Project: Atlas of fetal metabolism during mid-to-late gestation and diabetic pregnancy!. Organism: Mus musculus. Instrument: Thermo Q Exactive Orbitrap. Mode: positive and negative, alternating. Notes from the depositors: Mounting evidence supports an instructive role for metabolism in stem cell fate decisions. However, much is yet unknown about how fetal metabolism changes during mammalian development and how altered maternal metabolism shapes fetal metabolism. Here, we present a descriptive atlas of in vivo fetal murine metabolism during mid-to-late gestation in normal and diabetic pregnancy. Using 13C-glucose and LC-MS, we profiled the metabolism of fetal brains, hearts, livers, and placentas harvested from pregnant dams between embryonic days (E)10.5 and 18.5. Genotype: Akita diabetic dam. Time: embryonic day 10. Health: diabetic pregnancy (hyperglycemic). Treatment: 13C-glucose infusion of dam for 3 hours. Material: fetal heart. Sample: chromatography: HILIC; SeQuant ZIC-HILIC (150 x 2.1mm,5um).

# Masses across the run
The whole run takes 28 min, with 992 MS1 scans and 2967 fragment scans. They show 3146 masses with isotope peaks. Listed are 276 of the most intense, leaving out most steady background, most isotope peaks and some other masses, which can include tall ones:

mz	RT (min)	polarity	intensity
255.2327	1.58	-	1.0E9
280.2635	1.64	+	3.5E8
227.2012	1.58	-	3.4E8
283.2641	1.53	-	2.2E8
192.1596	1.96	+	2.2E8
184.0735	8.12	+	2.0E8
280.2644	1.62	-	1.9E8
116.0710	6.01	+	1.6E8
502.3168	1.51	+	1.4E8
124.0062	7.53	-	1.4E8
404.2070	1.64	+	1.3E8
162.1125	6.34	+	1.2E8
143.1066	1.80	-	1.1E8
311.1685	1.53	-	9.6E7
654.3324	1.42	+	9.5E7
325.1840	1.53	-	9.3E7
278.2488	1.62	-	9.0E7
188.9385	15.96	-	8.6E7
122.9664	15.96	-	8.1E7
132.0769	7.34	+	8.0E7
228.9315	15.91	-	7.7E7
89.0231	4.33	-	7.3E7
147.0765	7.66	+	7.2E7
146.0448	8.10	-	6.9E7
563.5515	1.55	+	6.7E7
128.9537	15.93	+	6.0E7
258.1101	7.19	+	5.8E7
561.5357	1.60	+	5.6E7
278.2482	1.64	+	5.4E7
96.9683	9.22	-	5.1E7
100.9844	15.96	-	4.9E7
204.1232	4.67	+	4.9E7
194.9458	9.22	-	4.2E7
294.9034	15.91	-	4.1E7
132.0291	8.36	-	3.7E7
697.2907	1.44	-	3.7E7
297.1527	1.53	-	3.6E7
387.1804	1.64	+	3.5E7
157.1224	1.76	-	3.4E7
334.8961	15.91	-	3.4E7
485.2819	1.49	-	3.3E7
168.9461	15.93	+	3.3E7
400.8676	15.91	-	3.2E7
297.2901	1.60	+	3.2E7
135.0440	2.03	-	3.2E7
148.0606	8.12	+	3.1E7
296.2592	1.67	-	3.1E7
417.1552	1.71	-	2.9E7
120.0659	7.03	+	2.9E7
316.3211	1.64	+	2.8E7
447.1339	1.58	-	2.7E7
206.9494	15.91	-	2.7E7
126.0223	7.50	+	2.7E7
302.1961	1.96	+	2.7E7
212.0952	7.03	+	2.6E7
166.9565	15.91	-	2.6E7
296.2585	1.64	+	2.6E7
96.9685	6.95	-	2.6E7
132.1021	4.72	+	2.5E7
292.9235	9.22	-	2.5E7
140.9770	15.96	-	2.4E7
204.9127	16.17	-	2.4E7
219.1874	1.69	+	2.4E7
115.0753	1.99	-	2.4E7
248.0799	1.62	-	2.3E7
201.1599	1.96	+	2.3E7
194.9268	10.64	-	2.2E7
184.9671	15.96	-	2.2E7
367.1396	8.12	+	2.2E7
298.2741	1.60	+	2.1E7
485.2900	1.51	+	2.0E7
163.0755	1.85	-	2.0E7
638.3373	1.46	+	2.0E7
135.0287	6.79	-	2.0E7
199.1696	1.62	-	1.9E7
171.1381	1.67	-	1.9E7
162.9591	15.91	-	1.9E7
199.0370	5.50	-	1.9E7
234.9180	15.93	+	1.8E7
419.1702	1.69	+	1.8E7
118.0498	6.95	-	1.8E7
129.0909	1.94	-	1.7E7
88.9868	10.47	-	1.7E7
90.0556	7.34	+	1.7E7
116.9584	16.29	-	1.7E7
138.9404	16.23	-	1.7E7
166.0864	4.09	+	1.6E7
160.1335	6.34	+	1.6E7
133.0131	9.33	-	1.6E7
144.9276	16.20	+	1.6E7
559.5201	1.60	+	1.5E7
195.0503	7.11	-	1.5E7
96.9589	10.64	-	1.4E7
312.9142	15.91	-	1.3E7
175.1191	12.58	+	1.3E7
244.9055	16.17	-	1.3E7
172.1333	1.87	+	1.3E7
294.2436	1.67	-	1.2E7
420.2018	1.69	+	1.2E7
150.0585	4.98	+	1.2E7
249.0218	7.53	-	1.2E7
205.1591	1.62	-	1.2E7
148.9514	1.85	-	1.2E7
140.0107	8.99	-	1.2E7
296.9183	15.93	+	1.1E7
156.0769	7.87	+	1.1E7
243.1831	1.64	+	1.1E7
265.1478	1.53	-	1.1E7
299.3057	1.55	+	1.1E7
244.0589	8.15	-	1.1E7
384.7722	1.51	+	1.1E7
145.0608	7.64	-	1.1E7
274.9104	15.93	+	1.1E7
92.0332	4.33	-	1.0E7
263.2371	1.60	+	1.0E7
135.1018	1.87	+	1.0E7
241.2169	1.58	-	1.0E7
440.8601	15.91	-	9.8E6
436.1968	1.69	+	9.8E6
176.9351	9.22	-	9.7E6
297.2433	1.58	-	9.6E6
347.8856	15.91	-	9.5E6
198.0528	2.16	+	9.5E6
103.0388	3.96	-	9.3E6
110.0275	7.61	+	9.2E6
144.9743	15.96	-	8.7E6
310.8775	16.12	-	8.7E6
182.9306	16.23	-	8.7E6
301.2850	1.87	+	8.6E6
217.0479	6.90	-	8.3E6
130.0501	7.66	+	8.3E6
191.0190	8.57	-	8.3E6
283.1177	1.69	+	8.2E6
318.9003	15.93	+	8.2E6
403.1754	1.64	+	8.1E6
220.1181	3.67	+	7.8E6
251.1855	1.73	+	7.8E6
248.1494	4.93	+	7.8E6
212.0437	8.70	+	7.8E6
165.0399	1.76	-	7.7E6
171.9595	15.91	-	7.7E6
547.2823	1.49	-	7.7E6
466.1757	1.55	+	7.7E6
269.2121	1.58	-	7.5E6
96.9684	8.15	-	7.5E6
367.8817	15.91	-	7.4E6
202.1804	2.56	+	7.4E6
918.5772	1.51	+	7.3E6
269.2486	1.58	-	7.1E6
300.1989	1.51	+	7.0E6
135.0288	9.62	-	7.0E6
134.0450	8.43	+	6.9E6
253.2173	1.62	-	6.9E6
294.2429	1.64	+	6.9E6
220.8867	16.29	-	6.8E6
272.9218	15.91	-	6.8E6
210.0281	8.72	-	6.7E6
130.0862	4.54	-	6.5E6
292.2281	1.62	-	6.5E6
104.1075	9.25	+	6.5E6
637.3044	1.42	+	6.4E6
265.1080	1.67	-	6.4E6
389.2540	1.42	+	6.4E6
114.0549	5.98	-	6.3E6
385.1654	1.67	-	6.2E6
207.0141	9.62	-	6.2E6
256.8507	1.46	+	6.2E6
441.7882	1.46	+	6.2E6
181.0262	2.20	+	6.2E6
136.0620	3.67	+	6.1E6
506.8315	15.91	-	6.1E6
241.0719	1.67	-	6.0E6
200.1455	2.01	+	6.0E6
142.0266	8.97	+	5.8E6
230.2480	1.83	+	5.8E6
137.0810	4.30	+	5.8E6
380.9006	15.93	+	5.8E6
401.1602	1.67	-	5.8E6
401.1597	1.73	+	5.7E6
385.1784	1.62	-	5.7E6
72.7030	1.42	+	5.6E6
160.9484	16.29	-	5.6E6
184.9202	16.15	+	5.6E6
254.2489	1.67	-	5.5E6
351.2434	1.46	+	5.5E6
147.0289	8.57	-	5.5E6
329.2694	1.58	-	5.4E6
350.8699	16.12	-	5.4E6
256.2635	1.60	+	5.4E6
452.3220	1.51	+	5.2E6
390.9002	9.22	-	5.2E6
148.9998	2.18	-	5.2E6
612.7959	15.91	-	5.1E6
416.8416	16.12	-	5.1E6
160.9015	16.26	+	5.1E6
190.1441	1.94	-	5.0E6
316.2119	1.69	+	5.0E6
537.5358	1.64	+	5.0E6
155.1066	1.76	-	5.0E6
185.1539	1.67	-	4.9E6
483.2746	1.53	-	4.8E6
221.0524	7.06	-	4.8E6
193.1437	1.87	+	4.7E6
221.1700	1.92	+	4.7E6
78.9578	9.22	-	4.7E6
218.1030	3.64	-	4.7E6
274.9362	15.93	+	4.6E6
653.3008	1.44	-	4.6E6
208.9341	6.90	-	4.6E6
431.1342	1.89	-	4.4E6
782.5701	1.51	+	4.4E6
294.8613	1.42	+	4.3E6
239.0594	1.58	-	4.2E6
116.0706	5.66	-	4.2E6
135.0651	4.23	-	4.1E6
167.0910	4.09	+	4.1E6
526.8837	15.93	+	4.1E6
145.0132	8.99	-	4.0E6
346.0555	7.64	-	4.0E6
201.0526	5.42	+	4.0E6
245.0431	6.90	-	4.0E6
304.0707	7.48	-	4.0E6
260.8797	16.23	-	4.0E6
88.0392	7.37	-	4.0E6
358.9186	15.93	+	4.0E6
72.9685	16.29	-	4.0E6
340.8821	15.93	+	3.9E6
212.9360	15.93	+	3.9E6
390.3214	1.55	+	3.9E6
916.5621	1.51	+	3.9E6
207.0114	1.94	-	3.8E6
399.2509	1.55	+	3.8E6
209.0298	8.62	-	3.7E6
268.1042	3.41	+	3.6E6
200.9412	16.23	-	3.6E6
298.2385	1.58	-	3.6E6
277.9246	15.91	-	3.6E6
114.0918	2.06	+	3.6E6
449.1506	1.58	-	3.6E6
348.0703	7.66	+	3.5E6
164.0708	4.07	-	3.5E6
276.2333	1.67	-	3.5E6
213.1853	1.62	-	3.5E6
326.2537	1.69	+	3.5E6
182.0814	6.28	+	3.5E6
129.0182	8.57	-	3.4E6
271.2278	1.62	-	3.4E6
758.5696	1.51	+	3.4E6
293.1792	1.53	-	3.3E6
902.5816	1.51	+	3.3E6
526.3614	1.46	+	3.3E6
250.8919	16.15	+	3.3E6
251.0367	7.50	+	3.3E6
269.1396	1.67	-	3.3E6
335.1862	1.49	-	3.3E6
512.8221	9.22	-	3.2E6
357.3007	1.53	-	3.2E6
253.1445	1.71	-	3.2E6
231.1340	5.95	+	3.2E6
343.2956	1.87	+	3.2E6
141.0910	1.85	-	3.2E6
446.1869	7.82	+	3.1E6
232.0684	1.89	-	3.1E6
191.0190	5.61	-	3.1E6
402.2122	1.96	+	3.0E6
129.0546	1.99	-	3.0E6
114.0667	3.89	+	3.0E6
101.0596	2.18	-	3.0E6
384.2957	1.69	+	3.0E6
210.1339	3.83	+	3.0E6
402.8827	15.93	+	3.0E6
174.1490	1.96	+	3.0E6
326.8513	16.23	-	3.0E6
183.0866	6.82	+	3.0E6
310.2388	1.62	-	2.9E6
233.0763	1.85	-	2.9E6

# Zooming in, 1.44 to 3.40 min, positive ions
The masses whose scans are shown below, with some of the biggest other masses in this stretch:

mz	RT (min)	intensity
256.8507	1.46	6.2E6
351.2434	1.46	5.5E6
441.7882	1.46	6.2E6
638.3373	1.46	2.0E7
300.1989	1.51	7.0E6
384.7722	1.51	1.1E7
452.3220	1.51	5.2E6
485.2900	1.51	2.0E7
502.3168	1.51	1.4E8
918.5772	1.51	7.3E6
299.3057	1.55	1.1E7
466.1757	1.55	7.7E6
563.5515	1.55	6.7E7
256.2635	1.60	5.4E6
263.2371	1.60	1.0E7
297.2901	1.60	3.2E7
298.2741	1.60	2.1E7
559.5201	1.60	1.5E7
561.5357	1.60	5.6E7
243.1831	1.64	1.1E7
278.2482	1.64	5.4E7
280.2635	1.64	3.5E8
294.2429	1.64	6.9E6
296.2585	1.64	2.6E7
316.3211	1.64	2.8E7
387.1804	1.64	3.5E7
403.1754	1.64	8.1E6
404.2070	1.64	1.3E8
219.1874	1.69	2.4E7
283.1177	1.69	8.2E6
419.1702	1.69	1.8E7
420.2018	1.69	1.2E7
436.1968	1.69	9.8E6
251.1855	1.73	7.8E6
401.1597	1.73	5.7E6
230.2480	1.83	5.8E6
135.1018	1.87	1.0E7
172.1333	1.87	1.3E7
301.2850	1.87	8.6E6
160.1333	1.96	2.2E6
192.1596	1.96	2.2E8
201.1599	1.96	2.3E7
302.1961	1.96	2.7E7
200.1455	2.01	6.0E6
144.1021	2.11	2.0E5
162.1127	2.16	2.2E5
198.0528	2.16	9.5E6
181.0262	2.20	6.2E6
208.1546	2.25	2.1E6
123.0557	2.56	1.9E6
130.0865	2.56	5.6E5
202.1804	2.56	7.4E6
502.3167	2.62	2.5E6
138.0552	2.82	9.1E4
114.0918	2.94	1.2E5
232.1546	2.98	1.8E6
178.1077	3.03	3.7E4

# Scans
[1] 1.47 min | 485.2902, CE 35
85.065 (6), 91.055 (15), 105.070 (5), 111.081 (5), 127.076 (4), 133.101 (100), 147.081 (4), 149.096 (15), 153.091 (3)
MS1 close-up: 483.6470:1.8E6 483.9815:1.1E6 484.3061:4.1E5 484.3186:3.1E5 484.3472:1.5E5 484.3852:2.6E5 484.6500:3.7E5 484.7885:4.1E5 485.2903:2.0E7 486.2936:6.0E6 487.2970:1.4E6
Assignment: C29H40O6, [M+H]+: CCCc1ccc(C2OC(C(O)CO)C3OC(c4ccc(CCC)cc4)OC(CCC)C3O2)cc1 or an isomer (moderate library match). Belongs to Benzenoids > Benzene and substituted derivatives.
Peak assignments:
91.055: C7H7+
105.070: C8H9+
111.081: C7H11O+
133.101: C10H13+
147.081: C10H11O+
149.096: C10H13O+
153.091: C9H13O2+

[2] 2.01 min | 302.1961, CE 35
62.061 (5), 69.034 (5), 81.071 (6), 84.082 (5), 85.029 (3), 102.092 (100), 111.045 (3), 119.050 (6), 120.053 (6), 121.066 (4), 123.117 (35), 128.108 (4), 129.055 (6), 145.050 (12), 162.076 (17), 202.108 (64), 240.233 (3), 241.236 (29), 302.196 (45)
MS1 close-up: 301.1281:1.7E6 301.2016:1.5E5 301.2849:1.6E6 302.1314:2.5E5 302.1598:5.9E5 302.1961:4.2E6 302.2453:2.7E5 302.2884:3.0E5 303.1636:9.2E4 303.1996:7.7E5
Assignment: C15H28NO5+; most likely C15H27NO5 as [M+H]+. No structure assigned.
Peak assignments:
62.061: C2H8NO+
69.034: C4H5O+
81.071: C6H9+
84.082: C5H10N+
102.092: C5H12NO+
119.050: C8H7O+
121.066: C8H9O+
123.117: C9H15+ loss of C6H13NO5
129.055: C6H9O3+ loss of C9H19NO2
145.050: C6H9O4+ loss of C9H19NO
162.076: C6H12NO4+ loss of C9H16O
202.108: C9H16NO4+ loss of C6H12O
302.196: precursor

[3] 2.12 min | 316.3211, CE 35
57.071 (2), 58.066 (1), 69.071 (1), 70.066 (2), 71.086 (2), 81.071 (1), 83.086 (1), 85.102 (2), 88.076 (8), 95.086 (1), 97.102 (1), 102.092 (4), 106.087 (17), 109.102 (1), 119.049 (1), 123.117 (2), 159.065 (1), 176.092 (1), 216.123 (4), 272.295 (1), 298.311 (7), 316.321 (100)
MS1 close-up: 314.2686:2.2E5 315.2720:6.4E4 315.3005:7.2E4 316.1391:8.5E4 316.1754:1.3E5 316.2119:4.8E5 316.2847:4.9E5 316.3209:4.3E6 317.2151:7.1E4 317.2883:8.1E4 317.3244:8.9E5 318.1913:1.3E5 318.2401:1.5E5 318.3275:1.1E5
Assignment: Composition C19H42NO2+; not identified further. Likely class: Fatty Acyls.
Peak assignments:
57.071: C4H9+
69.071: C5H9+
71.086: C5H11+
81.071: C6H9+
85.102: C6H13+
95.086: C7H11+
97.102: C7H13+
123.117: C9H15+
298.311: C19H40NO+ loss of H2O
316.321: precursor

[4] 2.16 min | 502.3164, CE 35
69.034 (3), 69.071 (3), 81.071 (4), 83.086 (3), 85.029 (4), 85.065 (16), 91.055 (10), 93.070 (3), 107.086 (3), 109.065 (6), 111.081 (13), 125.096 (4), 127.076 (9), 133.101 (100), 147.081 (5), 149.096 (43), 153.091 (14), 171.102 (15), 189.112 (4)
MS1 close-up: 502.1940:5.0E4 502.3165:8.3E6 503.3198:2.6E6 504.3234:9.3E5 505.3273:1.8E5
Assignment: This mass peaks at the same time as that of scan 1, and together they fit one molecule, C29H40O6, as [M+H]+ there and [M+NH4]+ here. Level 3: C29H40O6 | [M+NH4]+ | CCCc1ccc(C2OC(C(O)CO)C3OC(c4ccc(CCC)cc4)OC(CCC)C3O2)cc1 or isomer.
Peak assignments:
85.065: C5H9O+
91.055: C7H7+
109.065: C7H9O+
133.101: C10H13+
147.081: C10H11O+
149.096: C10H13O+
153.091: C9H13O2+
171.102: C9H15O3+
189.112: C9H17O4+

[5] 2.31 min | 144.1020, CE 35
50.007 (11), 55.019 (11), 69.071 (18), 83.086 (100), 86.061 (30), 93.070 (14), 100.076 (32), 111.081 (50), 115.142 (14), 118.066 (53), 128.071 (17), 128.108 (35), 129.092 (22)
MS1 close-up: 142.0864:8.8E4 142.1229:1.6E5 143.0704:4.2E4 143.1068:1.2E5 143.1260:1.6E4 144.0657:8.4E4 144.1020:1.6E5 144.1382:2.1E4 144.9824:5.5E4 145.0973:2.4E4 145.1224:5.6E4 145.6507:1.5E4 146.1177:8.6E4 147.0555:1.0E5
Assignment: Composition C7H14NO2+; not identified further.
Peak assignments:
55.019: C3H3O+ loss of C4H11NO
69.071: C5H9+ loss of C2H5NO2
83.086: C6H11+ loss of CH3NO2
86.061: C4H8NO+ loss of C3H6O
100.076: C5H10NO+ loss of C2H4O
128.071: C6H10NO2+ loss of CH4

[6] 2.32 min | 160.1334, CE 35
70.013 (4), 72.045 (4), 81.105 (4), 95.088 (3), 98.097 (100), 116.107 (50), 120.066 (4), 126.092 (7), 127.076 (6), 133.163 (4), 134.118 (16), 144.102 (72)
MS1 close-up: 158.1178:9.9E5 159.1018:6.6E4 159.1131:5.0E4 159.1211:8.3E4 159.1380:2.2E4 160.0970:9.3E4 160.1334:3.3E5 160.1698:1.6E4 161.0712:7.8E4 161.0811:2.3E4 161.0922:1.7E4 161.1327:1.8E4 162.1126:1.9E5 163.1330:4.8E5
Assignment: Composition C8H18NO2+; not identified further.
Peak assignments:
98.097: C6H12N+ loss of C2H6O2
116.107: C6H14NO+ loss of C2H4O
126.092: C7H12NO+
134.118: C6H16NO2+ loss of C2H2
144.102: C7H14NO2+ loss of CH4

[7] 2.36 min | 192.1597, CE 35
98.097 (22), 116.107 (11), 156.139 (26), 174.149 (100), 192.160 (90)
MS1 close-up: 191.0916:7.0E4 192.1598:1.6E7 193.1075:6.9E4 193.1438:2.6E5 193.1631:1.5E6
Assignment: Putatively Triisopropanolamine (C9H21NO3, [M+H]+): CC(O)CN(CC(C)O)CC(C)O.
Peak assignments:
98.097: C6H12N+
116.107: C6H14NO+ loss of C3H8O2
156.139: C9H18NO+ loss of 2 H2O
174.149: C9H20NO2+ loss of H2O
192.160: precursor

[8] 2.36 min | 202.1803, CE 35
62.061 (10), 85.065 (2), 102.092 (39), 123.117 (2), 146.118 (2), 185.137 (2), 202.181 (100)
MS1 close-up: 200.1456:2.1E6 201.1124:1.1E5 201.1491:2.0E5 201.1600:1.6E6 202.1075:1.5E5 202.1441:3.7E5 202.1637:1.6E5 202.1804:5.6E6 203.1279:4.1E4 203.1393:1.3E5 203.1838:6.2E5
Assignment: [M+H]+ of 4-Hydroxy-1-(2-hydroxyethyl)-2,2,6,6-tetramethylpiperidine (C11H23NO2); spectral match. CC1(C)CC(O)CC(C)(C)N1CCO A positional isomer or stereoisomer could give the same spectrum.
Peak assignments:
62.061: C2H8NO+ loss of C9H16O
85.065: C5H9O+ loss of C6H15NO
102.092: C5H12NO+ loss of C6H12O
123.117: C9H15+
146.118: C7H16NO2+ loss of C4H8
202.181: precursor

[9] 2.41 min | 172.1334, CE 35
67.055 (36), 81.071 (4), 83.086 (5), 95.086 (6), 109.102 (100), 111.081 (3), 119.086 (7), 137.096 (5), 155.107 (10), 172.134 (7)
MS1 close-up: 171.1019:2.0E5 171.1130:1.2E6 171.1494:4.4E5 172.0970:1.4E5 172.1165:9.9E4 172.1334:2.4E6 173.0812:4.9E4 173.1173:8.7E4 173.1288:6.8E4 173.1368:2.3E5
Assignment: C9H18NO2+; most likely C9H14O2 as [M+NH4]+. No structure assigned.
Peak assignments:
67.055: C5H7+ loss of C4H11NO2
83.086: C6H11+ loss of C3H7NO2
95.086: C7H11+ loss of C2H7NO2
109.102: C8H13+ loss of CH5NO2
119.086: C9H11+ loss of 2 H2O + NH3
137.096: C9H13O+ loss of H2O + NH3
155.107: C9H15O2+ loss of NH3
172.134: precursor

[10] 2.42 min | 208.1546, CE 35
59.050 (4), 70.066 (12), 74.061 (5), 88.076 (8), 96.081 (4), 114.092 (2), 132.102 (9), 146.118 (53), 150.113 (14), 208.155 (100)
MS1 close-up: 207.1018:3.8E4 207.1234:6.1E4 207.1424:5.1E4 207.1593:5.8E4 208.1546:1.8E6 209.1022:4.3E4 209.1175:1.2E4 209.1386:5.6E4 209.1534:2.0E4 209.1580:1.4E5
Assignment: Composition C9H22NO4+; not identified further.
Peak assignments:
59.050: C3H7O+ loss of C6H15NO3
70.066: C4H8N+
74.061: C3H8NO+ loss of C6H14O3
88.076: C4H10NO+ loss of C5H12O3
96.081: C6H10N+
114.092: C6H12NO+
132.102: C6H14NO2+ loss of C3H8O2
146.118: C7H16NO2+ loss of C2H6O2
150.113: C6H16NO3+ loss of C3H6O
208.155: precursor

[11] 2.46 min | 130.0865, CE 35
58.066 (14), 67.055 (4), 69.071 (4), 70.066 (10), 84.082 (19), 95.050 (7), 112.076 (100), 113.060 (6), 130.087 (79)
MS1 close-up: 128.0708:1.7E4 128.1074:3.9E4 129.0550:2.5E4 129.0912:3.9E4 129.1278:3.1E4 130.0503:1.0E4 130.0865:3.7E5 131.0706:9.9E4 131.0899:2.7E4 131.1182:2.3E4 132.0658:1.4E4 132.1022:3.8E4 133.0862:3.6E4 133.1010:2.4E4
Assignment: Composition C6H12NO2+; not identified further.
Peak assignments:
58.066: C3H8N+ loss of C3H4O2
69.071: C5H9+ loss of CH3NO2
70.066: C4H8N+ loss of C2H4O2
84.082: C5H10N+ loss of CH2O2
95.050: C6H7O+ loss of H2O + NH3
112.076: C6H10NO+ loss of H2O
113.060: C6H9O2+ loss of NH3
130.087: precursor

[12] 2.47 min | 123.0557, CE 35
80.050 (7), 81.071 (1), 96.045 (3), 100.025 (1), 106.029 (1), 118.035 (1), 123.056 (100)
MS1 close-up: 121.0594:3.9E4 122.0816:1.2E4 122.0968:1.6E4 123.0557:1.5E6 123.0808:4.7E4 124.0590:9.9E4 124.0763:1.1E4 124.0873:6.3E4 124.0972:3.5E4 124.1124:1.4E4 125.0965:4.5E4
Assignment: C6H6N2O, seen as [M+H]+; assigned to Nicotinamide, NC(=O)c1cccnc1. Likely class: Pyridines and derivatives.
Chance of each structure for C6H6N2O [M+H]+:
Nicotinamide, NC(=O)c1cccnc1: 90%
Isonicotinamide, NC(=O)c1ccncc1: 4%
other: 6%
Peak assignments:
80.050: C5H6N+ loss of HNCO
96.045: C5H6NO+ loss of HCN
106.029: C6H4NO+ loss of NH3
123.056: precursor

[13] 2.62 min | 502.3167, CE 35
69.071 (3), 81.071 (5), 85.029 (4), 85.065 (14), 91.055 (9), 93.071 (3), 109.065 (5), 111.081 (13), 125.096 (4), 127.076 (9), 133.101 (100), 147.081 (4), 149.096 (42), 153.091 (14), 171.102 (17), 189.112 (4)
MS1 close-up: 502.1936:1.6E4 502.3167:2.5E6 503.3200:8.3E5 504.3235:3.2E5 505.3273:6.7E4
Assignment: [M+NH4]+ of C29H40O6; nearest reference CCCc1ccc(C2OC(C(O)CO)C3OC(c4ccc(CCC)cc4)OC(CCC)C3O2)cc1, or a close isomer.
Peak assignments:
85.065: C5H9O+
91.055: C7H7+
109.065: C7H9O+
133.101: C10H13+
147.081: C10H11O+
149.096: C10H13O+
153.091: C9H13O2+
171.102: C9H15O3+
189.112: C9H17O4+

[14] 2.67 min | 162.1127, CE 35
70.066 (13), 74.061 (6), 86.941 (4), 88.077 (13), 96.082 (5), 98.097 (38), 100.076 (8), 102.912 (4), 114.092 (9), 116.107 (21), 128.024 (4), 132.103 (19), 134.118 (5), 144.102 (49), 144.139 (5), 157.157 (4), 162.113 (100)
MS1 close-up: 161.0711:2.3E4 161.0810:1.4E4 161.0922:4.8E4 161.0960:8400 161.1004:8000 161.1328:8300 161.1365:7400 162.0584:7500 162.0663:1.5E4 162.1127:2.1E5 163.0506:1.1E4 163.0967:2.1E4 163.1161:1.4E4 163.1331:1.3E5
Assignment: Composition C7H16NO3+; not identified further. Likely class: Carboxylic acids and derivatives.
Peak assignments:
70.066: C4H8N+ loss of C3H8O3
74.061: C3H8NO+ loss of C4H8O2
88.077: C4H10NO+ loss of C3H6O2
96.082: C6H10N+
98.097: C6H12N+ loss of CH2O2 + H2O
100.076: C5H10NO+ loss of C2H6O2
114.092: C6H12NO+ loss of CH4O2
116.107: C6H14NO+ loss of CH2O2
132.103: C6H14NO2+ loss of CH2O
134.118: C6H16NO2+ loss of CO
144.102: C7H14NO2+ loss of H2O
162.113: precursor

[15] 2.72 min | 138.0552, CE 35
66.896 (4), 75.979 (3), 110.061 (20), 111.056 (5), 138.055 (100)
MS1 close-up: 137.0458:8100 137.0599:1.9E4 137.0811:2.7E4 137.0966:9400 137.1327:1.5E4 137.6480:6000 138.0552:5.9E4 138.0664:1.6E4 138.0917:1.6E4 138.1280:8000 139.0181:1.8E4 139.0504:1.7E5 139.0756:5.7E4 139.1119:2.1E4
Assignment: Composition C7H8NO2+; not identified further.
Peak assignments:
110.061: C6H8NO+ loss of CO
138.055: precursor

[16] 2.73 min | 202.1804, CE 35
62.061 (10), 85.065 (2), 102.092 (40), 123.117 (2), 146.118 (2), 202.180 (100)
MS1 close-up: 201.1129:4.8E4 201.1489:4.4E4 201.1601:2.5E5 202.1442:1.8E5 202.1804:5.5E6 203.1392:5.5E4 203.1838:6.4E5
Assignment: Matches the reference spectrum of 4-Hydroxy-1-(2-hydroxyethyl)-2,2,6,6-tetramethylpiperidine. Formula C11H23NO2, ion [M+H]+, structure CC1(C)CC(O)CC(C)(C)N1CCO.
Peak assignments:
62.061: C2H8NO+ loss of C9H16O
85.065: C5H9O+ loss of C6H15NO
102.092: C5H12NO+ loss of C6H12O
123.117: C9H15+
146.118: C7H16NO2+ loss of C4H8
202.180: precursor

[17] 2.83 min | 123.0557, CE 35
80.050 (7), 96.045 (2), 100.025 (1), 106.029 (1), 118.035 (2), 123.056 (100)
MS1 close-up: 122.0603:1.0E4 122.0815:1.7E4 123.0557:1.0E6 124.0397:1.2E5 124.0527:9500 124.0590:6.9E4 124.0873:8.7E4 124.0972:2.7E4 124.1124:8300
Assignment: C6H6N2O, seen as [M+H]+; assigned to Nicotinamide, NC(=O)c1cccnc1. Likely class: Pyridines and derivatives.
Chance of each structure for C6H6N2O [M+H]+:
Nicotinamide, NC(=O)c1cccnc1: 90%
Isonicotinamide, NC(=O)c1ccncc1: 4%
other: 6%
Peak assignments:
80.050: C5H6N+ loss of HNCO
96.045: C5H6NO+ loss of HCN
106.029: C6H4NO+ loss of NH3
123.056: precursor

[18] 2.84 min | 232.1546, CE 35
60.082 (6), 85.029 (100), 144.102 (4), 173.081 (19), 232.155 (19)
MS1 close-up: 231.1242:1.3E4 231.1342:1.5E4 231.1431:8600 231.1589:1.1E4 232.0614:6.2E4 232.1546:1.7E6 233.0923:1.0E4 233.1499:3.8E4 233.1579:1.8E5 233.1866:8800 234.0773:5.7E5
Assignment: Lipid CAR 4:0 (C11H22NO4, [M]+), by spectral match. Compound class: acylcarnitine.
Peak assignments:
60.082: C3H10N+ loss of C8H12O4
85.029: C4H5O2+ loss of C7H17NO2
144.102: C7H14NO2+ loss of C4H8O2
173.081: C8H13O4+ loss of C3H9N
232.155: precursor

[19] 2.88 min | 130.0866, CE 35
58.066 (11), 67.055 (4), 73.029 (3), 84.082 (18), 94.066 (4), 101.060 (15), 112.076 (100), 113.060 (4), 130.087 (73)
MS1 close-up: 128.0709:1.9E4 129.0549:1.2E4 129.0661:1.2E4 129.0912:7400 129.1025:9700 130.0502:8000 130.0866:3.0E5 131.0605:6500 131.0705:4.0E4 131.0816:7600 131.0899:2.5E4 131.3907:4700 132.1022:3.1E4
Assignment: Composition C6H12NO2+; not identified further.
Peak assignments:
58.066: C3H8N+ loss of C3H4O2
84.082: C5H10N+ loss of CH2O2
101.060: C5H9O2+ loss of CH3N
112.076: C6H10NO+ loss of H2O
113.060: C6H9O2+ loss of NH3
130.087: precursor

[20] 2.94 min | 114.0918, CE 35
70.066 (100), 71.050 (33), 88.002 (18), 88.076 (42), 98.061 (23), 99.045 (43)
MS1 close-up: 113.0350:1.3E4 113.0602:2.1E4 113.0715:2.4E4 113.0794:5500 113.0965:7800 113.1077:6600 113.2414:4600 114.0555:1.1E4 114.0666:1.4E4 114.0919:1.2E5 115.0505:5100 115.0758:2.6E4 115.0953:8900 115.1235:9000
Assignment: Composition C6H12NO+; not identified further.
Peak assignments:
70.066: C4H8N+ loss of C2H4O
71.050: C4H7O+ loss of C2H5N
88.076: C4H10NO+ loss of C2H2
98.061: C5H8NO+ loss of CH4

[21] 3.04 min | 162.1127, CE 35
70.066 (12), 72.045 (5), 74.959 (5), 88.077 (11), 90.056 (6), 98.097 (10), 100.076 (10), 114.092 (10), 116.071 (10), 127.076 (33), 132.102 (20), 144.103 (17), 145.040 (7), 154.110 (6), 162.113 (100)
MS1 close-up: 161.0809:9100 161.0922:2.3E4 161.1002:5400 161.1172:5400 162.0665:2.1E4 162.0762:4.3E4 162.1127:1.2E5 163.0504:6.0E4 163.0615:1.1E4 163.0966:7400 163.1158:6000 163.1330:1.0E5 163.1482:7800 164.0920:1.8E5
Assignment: Composition C7H16NO3+; not identified further.
Peak assignments:
70.066: C4H8N+ loss of C3H8O3
72.045: C3H6NO+ loss of C4H10O2
88.077: C4H10NO+ loss of C3H6O2
90.056: C3H8NO2+ loss of C4H8O
98.097: C6H12N+ loss of CH2O2 + H2O
100.076: C5H10NO+ loss of C2H6O2
114.092: C6H12NO+ loss of CH4O2
116.071: C5H10NO2+ loss of C2H6O
127.076: C7H11O2+ loss of H2O + NH3
132.102: C6H14NO2+ loss of CH2O
144.103: C7H14NO2+ loss of H2O
162.113: precursor

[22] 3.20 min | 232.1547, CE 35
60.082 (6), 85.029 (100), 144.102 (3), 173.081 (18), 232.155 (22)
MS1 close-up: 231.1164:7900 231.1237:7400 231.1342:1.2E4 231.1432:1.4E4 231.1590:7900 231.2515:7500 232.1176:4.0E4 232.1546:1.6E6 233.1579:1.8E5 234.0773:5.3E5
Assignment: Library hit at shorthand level: CAR 4:0 | C11H22NO4 | [M]+.
Peak assignments:
60.082: C3H10N+ loss of C8H12O4
85.029: C4H5O2+ loss of C7H17NO2
144.102: C7H14NO2+ loss of C4H8O2
173.081: C8H13O4+ loss of C3H9N
232.155: precursor

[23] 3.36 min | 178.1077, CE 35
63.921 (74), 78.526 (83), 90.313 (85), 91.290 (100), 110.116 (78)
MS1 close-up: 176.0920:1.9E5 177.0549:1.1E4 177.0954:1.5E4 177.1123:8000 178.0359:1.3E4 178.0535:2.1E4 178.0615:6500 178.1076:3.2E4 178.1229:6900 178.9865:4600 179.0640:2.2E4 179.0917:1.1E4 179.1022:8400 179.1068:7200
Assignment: Ion formula probably C7H16NO4+. A better scan would help confirm this. Some main peaks are unassigned, so the spectrum may be mixed. The spectrum may be mixed.

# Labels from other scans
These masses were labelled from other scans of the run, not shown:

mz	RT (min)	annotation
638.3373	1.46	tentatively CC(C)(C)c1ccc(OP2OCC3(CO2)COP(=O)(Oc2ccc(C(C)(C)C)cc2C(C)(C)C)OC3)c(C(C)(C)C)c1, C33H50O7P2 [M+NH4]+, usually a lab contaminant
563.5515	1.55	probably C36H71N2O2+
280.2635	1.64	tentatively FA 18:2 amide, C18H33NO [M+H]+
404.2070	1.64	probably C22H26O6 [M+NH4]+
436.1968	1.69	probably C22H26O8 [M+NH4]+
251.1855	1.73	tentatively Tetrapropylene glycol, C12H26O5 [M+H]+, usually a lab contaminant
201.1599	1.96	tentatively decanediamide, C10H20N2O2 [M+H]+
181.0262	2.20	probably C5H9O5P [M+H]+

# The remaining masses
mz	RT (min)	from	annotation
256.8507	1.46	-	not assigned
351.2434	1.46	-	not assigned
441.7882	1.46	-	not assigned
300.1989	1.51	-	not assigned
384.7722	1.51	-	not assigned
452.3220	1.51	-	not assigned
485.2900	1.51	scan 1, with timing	probably [M+H]+ of the molecule that gives 502.3168 (C29H40O6)
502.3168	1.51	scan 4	tentatively CCCc1ccc(C2OC(C(O)CO)C3OC(c4ccc(CCC)cc4)OC(CCC)C3O2)cc1 or an isomer, C29H40O6 [M+NH4]+
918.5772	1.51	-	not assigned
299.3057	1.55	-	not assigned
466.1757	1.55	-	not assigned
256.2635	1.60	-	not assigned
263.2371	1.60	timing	probably [M+H-NH3]+ of the molecule that gives 280.2635 (tentatively FA 18:2 amide)
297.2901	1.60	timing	probably [M+NH4]+ of the molecule that gives 280.2635 (tentatively FA 18:2 amide)
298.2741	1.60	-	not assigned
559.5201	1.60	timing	probably [2M+H]+ of the molecule that gives 280.2635 (tentatively FA 18:2 amide)
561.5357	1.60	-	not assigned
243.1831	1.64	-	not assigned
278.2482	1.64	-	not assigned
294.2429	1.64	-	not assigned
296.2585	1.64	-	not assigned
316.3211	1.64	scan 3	C19H42NO2+
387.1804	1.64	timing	probably [M+H]+ of the molecule that gives 404.2070 (C22H26O6)
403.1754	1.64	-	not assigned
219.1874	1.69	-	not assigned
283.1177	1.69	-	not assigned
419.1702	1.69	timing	probably [M+H]+ of the molecule that gives 436.1968 (C22H26O8)
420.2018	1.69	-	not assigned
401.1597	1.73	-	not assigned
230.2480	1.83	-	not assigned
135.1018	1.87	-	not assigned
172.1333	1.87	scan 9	probably C9H14O2 [M+NH4]+
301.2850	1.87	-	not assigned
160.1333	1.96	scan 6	C8H18NO2+
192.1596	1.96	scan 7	putatively Triisopropanolamine, C9H21NO3 [M+H]+, usually a lab contaminant
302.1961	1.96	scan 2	probably C15H27NO5 [M+H]+
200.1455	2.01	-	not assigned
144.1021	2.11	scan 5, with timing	C7H14NO2+, probably an in-source fragment of the molecule that gives 162.1127 (C7H16NO3+)
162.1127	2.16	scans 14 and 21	C7H16NO3+
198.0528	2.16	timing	probably [M+NH4]+ of the molecule that gives 181.0262 (C5H9O5P)
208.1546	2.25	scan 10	C9H22NO4+
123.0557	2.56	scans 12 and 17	Nicotinamide, C6H6N2O [M+H]+
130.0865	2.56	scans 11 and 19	C6H12NO2+
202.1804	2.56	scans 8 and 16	putatively 4-Hydroxy-1-(2-hydroxyethyl)-2,2,6,6-tetramethylpiperidine, C11H23NO2 [M+H]+, usually a lab contaminant
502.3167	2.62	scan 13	tentatively CCCc1ccc(C2OC(C(O)CO)C3OC(c4ccc(CCC)cc4)OC(CCC)C3O2)cc1 or an isomer, C29H40O6 [M+NH4]+
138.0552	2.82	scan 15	C7H8NO2+
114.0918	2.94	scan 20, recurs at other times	C6H12NO+ (perhaps background, or a peak's tail)
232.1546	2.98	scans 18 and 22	putatively CAR 4:0, C11H22NO4 [M]+
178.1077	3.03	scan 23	tentatively C7H16NO4+ (the spectrum may be mixed)

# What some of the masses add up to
- At 1.51 min, 2 masses probably come from one molecule, tentatively CCCc1ccc(C2OC(C(O)CO)C3OC(c4ccc(CCC)cc4)OC(CCC)C3O2)cc1 or an isomer (C29H40O6): 502.3168 [M+NH4]+ and 485.2900 [M+H]+.
- At 1.64 min, 4 masses probably come from one molecule, tentatively FA 18:2 amide (C18H33NO): 280.2635 [M+H]+, 297.2901 [M+NH4]+, 559.5201 [2M+H]+ and 263.2371 [M+H-NH3]+.
- At 1.64 min, 2 masses probably come from one molecule, C22H26O6: 404.2070 [M+NH4]+ and 387.1804 [M+H]+.
- At 1.69 min, 2 masses probably come from one molecule, C22H26O8: 436.1968 [M+NH4]+ and 419.1702 [M+H]+.
- At 2.20 min, 2 masses probably come from one molecule, C5H9O5P: 181.0262 [M+H]+ and 198.0528 [M+NH4]+.